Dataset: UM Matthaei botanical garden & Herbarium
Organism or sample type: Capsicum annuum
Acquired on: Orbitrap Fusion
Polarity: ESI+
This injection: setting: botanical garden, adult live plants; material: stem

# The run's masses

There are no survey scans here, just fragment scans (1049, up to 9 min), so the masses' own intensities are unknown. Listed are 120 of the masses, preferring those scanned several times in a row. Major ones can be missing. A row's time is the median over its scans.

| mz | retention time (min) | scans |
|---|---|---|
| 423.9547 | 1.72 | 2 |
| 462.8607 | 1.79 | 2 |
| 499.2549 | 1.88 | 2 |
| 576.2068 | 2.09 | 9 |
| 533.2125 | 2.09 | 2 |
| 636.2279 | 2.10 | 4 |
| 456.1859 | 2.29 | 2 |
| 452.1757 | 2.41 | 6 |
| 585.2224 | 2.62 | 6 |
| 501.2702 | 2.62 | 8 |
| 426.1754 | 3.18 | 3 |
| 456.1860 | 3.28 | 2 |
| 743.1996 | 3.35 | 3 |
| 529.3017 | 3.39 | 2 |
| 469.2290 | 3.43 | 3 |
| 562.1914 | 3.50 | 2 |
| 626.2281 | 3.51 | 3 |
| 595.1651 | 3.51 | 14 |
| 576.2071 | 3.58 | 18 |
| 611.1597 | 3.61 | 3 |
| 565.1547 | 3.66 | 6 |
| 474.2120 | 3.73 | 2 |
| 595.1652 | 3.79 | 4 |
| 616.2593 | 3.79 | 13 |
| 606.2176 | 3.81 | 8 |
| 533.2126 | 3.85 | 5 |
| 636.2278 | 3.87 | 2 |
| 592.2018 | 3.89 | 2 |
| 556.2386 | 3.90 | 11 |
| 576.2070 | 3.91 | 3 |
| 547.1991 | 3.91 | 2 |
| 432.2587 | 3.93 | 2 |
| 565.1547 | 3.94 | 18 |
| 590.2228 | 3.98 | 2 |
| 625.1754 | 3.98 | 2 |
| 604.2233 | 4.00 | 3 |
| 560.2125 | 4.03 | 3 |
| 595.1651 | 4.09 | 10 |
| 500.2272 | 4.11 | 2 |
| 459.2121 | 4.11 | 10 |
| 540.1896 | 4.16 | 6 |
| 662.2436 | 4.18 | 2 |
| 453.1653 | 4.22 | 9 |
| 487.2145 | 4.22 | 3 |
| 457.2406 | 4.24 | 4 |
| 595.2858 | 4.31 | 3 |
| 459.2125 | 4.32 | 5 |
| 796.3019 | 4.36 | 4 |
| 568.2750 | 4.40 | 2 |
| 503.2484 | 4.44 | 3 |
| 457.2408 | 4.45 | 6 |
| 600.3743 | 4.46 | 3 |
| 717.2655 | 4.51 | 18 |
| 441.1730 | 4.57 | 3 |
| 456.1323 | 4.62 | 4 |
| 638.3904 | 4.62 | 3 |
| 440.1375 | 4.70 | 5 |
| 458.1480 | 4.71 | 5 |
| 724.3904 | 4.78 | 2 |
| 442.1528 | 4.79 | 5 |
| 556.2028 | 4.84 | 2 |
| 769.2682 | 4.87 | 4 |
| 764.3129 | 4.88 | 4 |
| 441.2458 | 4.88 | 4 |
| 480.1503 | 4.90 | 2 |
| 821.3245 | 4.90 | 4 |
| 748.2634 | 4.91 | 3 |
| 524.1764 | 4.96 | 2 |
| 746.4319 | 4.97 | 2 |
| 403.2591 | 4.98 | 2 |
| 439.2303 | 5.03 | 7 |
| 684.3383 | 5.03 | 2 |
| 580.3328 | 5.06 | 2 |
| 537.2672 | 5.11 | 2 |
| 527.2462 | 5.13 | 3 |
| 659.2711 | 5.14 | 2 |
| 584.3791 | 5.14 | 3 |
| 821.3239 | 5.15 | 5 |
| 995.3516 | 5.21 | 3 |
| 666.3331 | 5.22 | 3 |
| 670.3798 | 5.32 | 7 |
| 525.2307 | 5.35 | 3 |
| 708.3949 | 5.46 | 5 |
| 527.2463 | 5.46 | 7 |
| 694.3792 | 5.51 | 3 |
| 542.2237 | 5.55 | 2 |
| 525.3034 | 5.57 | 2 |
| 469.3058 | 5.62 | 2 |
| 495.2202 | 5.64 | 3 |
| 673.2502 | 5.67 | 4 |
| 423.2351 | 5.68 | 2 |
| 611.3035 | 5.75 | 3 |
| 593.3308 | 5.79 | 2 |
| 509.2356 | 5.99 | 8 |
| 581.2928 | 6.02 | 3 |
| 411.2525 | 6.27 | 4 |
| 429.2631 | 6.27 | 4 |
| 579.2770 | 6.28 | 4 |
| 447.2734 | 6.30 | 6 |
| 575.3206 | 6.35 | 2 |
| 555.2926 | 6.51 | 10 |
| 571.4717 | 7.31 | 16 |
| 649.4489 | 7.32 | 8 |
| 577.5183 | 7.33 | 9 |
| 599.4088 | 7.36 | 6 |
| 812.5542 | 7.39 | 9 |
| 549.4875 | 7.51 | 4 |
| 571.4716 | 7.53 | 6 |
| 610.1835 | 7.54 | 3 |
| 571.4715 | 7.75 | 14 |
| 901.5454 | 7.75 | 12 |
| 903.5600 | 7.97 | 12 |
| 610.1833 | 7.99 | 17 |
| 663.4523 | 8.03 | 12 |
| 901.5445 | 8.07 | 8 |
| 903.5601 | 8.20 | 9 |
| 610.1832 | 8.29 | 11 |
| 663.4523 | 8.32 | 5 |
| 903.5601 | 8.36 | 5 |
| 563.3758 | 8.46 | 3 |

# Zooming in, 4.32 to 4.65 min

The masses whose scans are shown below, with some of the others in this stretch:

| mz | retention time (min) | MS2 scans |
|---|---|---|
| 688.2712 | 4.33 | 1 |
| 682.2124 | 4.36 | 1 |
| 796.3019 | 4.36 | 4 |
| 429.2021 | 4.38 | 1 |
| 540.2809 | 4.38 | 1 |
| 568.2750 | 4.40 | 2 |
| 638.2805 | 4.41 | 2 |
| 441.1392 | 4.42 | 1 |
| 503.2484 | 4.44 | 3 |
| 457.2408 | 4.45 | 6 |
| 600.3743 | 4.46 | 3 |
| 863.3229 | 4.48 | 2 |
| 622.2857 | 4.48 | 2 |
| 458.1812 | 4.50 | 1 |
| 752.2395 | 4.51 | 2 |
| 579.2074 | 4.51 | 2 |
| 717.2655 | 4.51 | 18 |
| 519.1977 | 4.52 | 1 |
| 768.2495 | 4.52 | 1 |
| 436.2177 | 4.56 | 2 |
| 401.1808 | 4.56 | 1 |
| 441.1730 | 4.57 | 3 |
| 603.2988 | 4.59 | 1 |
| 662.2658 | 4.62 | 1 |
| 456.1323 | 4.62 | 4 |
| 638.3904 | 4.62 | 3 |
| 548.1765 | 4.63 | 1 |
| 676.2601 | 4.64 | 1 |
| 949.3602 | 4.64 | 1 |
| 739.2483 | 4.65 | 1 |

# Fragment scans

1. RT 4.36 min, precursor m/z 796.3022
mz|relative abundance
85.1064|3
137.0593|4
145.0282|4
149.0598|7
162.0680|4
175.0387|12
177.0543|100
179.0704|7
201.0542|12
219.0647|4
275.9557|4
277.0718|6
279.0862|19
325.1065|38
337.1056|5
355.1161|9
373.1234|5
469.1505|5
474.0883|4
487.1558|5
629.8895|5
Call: Likely formula C37H46O18 ([M+NH4]+, ion C37H50NO18+). Likely class: Lignan glycosides.
Peak formulas, by exact mass:
m/z 149.0598 C9H9O2+
m/z 175.0387 C10H7O3+
m/z 177.0543 C10H9O3+
m/z 179.0704 C10H11O3+
m/z 201.0542 C12H9O3+
m/z 279.0862 C14H15O6+
m/z 325.1065 C19H17O5+
m/z 337.1056 C20H17O5+
m/z 355.1161 C20H19O6+
m/z 469.1505 C25H25O9+

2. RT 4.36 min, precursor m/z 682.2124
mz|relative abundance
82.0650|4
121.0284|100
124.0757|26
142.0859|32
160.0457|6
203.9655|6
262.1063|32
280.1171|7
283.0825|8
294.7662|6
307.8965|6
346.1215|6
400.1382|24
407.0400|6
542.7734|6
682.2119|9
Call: Small ions: 142.0859 C7H12NO2+, 124.0757 C7H10NO+. No confident formula. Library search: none.

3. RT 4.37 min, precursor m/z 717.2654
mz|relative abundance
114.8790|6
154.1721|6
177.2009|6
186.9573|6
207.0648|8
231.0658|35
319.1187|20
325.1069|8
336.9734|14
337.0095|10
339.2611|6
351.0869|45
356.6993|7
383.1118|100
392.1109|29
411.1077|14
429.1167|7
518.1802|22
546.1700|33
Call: Likely formula C38H40N2O12 ([M+H]+, ion C38H41N2O12+). Likely class: Aryltetralin lignans.
Ranked candidates for C38H40N2O12 [M+H]+:
COc1cc(C2c3c(cc(OC)c(O)c3OC)C=C(C(=O)NCC(O)c3ccc(O)cc3)C2C(=O)NCC(O)c2ccc(O)cc2)cc(OC)c1O (in silico), p=0.20
something else, p=0.80
Peak formulas, by exact mass:
m/z 207.0648 C11H11O4+
m/z 231.0658 C13H11O4+
m/z 325.1069 C19H17O5+
m/z 351.0869 C20H15O6+
m/z 383.1118 C21H19O7+
m/z 392.1109 C19H20O9+•
m/z 411.1077 C22H19O8+
m/z 429.1167 C22H21O9+
m/z 518.1802 C29H28NO8+

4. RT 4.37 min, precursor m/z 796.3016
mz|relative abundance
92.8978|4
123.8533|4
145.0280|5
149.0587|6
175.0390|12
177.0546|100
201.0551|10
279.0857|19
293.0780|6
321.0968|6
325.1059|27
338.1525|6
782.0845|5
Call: Likely formula C37H46O18 ([M+NH4]+, ion C37H50NO18+).
Peak formulas, by exact mass:
m/z 145.0280 C9H5O2+
m/z 149.0587 C9H9O2+
m/z 175.0390 C10H7O3+
m/z 177.0546 C10H9O3+
m/z 201.0551 C12H9O3+
m/z 279.0857 C14H15O6+
m/z 321.0968 C16H17O7+
m/z 325.1059 C19H17O5+
m/z 338.1525 C24H20NO+

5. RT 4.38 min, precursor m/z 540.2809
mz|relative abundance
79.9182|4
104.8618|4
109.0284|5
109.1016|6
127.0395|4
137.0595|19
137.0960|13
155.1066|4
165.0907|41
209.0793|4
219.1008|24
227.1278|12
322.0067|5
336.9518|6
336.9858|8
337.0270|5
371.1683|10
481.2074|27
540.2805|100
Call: Mass differences fit C3H9N to 481.2074. Small ions: 155.1066 C9H15O2+, 137.0960 C9H13O+, 109.1016 C8H13+, 109.0284 C6H5O2+. No confident formula. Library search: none.

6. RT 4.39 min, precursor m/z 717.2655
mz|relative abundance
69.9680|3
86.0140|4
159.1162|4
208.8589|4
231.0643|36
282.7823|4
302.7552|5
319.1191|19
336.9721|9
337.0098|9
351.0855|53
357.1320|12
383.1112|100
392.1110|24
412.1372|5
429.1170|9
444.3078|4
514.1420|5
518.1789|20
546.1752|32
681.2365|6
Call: Likely formula C38H40N2O12 ([M+H]+, ion C38H41N2O12+). Likely class: Aryltetralin lignans.
Ranked candidates for C38H40N2O12 [M+H]+:
COc1cc(C2c3c(cc(OC)c(O)c3OC)C=C(C(=O)NCC(O)c3ccc(O)cc3)C2C(=O)NCC(O)c2ccc(O)cc2)cc(OC)c1O (in silico), p=0.20
something else, p=0.80
Peak formulas, by exact mass:
m/z 159.1162 C12H15+
m/z 231.0643 C13H11O4+
m/z 319.1191 C20H17NO3+•
m/z 351.0855 C20H15O6+
m/z 357.1320 C20H21O6+
m/z 383.1112 C21H19O7+
m/z 392.1110 C19H20O9+•
m/z 412.1372 C22H22NO7+
m/z 429.1170 C22H21O9+
m/z 518.1789 C29H28NO8+
m/z 546.1752 C30H28NO9+

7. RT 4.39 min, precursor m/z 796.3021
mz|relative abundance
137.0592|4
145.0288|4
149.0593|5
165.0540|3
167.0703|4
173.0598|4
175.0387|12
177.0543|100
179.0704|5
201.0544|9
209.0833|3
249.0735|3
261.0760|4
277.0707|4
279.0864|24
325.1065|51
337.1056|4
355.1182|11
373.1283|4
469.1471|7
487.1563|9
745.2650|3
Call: Likely formula C37H46O18 ([M+NH4]+, ion C37H50NO18+). Likely class: Lignan glycosides.
Peak formulas, by exact mass:
m/z 149.0593 C9H9O2+
m/z 167.0703 C9H11O3+
m/z 175.0387 C10H7O3+
m/z 177.0543 C10H9O3+
m/z 179.0704 C10H11O3+
m/z 201.0544 C12H9O3+
m/z 261.0760 C14H13O5+
m/z 277.0707 C14H13O6+
m/z 279.0864 C14H15O6+
m/z 325.1065 C19H17O5+
m/z 355.1182 C20H19O6+
m/z 373.1283 C20H21O7+
m/z 469.1471 C25H25O9+

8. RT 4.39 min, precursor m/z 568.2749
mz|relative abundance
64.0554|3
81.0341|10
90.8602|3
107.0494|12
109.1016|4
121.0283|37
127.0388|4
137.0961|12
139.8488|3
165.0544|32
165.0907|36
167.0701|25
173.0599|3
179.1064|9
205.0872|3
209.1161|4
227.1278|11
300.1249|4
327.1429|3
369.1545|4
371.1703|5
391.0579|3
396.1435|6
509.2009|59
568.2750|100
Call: Likely formula C28H38O11 ([M+NH4]+, ion C28H42NO11+). This scan alone may not settle the call.
Peak formulas, by exact mass:
m/z 81.0341 C5H5O+
m/z 107.0494 C7H7O+
m/z 109.1016 C8H13+
m/z 121.0283 C7H5O2+
m/z 127.0388 C6H7O3+
m/z 137.0961 C9H13O+
m/z 165.0544 C9H9O3+
m/z 165.0907 C10H13O2+
m/z 167.0701 C9H11O3+
m/z 173.0599 C11H9O2+
m/z 179.1064 C11H15O2+
m/z 209.1161 C12H17O3+
m/z 227.1278 C12H19O4+
m/z 327.1429 C16H23O7+
m/z 369.1545 C18H25O8+
m/z 371.1703 C18H27O8+
m/z 509.2009 C25H33O11+ (loss of C3H9N)
m/z 568.2750 C28H42NO11+ (precursor)

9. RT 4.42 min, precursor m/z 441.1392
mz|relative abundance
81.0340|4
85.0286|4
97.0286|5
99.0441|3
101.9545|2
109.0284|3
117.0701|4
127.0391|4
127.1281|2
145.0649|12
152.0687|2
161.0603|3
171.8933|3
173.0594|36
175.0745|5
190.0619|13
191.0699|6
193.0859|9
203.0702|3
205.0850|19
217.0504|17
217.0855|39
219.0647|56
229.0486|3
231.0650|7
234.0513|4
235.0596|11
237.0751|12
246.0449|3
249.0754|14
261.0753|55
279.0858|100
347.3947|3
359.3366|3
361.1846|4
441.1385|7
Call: Composition C20H25O11+; not identified further.
Peak formulas, by exact mass:
m/z 81.0340 C5H5O+
m/z 85.0286 C4H5O2+
m/z 97.0286 C5H5O2+
m/z 117.0701 C9H9+
m/z 127.0391 C6H7O3+
m/z 145.0649 C10H9O+
m/z 173.0594 C11H9O2+
m/z 175.0745 C11H11O2+
m/z 190.0619 C11H10O3+•
m/z 191.0699 C11H11O3+
m/z 193.0859 C11H13O3+
m/z 205.0850 C12H13O3+
m/z 217.0855 C13H13O3+
m/z 219.0647 C12H11O4+
m/z 231.0650 C13H11O4+
m/z 235.0596 C12H11O5+
m/z 237.0751 C12H13O5+
m/z 249.0754 C13H13O5+
m/z 261.0753 C14H13O5+
m/z 279.0858 C14H15O6+
m/z 441.1385 C20H25O11+ (precursor)

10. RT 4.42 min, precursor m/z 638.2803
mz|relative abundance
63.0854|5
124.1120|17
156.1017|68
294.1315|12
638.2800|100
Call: Ion formula probably C31H44NO13+. Another ion of the same compound would help confirm this.
Peak formulas, by exact mass:
m/z 124.1120 C8H14N+
m/z 156.1017 C8H14NO2+
m/z 638.2800 C31H44NO13+ (precursor)

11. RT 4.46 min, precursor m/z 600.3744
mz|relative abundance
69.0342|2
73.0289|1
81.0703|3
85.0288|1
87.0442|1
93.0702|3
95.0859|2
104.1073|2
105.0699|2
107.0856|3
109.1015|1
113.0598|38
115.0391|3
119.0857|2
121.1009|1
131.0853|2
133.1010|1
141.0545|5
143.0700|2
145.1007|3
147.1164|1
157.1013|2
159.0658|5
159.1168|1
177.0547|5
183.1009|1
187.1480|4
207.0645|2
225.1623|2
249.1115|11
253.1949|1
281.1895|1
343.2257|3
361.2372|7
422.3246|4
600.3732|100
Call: Formula candidates: C31H54NO10+ 0.59. Assuming C31H54NO10+: peaks explained: 422.3246 C25H44NO4+, 361.2372 C22H33O4+, 249.1115 C14H17O4+, 207.0645 C11H11O4+, 187.1480 C14H19+, 177.0547 C10H9O3+, 159.0658 C7H11O4+, 157.1013 C12H13+, 145.1007 C11H13+, 143.0700 C7H11O3+, 141.0545 C7H9O3+, 131.0853 C10H11+, 119.0857 C9H11+, 115.0391 C5H7O3+, 113.0598 C6H9O2+, 107.0856 C8H11+, 105.0699 C8H9+, 95.0859 C7H11+, 93.0702 C7H9+, 81.0703 C6H9+, 69.0342 C4H5O+. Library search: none.

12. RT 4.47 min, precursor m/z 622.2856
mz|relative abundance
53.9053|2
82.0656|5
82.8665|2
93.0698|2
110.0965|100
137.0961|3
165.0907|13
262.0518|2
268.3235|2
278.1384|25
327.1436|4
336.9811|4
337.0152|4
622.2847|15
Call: Small ions: 110.0965 C7H12N+, 82.0656 C5H8N+. No confident formula. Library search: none.

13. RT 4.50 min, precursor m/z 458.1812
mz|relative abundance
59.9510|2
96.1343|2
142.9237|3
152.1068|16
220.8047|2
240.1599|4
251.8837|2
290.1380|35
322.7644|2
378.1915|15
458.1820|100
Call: Small ions: 152.1068 C9H14NO+. Formula candidates: C24H28NO8+ 0.46. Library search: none.

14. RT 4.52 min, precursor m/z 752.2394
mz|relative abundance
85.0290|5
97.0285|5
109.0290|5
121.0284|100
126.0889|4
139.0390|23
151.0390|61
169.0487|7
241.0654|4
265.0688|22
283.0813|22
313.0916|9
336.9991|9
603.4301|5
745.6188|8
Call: Likely formula C34H38O18 ([M+NH4]+, ion C34H42NO18+). Likely class: Tannins.
Ranked candidates for C34H38O18 [M+NH4]+:
COc1cc(C(=O)OCC2OC(Oc3ccc(OC4OC(COC(=O)c5ccc(O)cc5)C(O)C(O)C4O)cc3OC)C(O)C(O)C2O)ccc1O (in silico), p=0.06
COc1cc(C(=O)OCC2OC(Oc3ccc(OC4OC(COC(=O)c5ccc(O)cc5)C(O)C(O)C4O)c(OC)c3)C(O)C(O)C2O)ccc1O (in silico), p=0.06
something else, p=0.88
Peak formulas, by exact mass:
m/z 85.0290 C4H5O2+
m/z 97.0285 C5H5O2+
m/z 109.0290 C6H5O2+
m/z 121.0284 C7H5O2+
m/z 139.0390 C7H7O3+
m/z 151.0390 C8H7O3+
m/z 169.0487 C8H9O4+
m/z 283.0813 C13H15O7+
m/z 313.0916 C14H17O8+

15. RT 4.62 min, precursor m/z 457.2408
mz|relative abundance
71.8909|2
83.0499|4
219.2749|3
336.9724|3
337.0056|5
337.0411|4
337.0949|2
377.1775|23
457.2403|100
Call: Likely formula C21H38O9 ([M+Na]+, ion C21H38NaO9+). This scan alone may not settle the call.
Peak formulas, by exact mass:
m/z 83.0499 C5H7O+
m/z 377.1775 C15H30NaO9+ (loss of C6H8)
m/z 457.2403 C21H38NaO9+ (precursor)

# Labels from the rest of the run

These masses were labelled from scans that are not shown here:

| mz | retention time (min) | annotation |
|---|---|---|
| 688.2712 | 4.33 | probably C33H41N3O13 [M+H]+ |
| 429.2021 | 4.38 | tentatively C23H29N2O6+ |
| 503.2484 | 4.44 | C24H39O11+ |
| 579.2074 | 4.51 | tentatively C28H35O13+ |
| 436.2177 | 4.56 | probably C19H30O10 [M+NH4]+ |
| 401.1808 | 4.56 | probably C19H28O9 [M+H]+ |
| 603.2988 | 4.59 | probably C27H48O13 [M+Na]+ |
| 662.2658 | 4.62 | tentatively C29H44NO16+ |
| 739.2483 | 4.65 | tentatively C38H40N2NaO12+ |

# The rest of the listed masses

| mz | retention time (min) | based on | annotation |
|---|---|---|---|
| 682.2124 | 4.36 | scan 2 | not assigned |
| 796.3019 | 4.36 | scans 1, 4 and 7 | probably C37H46O18 [M+NH4]+ |
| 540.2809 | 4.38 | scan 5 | not assigned |
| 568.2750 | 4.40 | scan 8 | probably C28H38O11 [M+NH4]+ |
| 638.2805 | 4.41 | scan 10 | tentatively C31H44NO13+ |
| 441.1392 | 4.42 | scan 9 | C20H25O11+ |
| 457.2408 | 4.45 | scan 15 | probably C21H38O9 [M+Na]+ |
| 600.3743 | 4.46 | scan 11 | not assigned |
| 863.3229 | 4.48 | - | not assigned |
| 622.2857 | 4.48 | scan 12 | not assigned |
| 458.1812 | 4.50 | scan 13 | not assigned |
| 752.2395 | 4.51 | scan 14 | probably C34H38O18 [M+NH4]+ |
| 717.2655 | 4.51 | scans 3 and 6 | probably C38H40N2O12 [M+H]+ |
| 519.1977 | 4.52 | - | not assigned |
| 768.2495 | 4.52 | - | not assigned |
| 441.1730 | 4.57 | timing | probably [M+Na]+ of the molecule that gives 436.2177 (C19H30O10) |
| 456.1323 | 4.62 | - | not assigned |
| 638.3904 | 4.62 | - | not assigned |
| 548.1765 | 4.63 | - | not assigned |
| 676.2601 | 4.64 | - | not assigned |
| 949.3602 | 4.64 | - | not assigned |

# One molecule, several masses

- At 4.56 min, 2 masses probably come from one molecule, C19H30O10: 436.2177 [M+NH4]+ and 441.1730 [M+Na]+.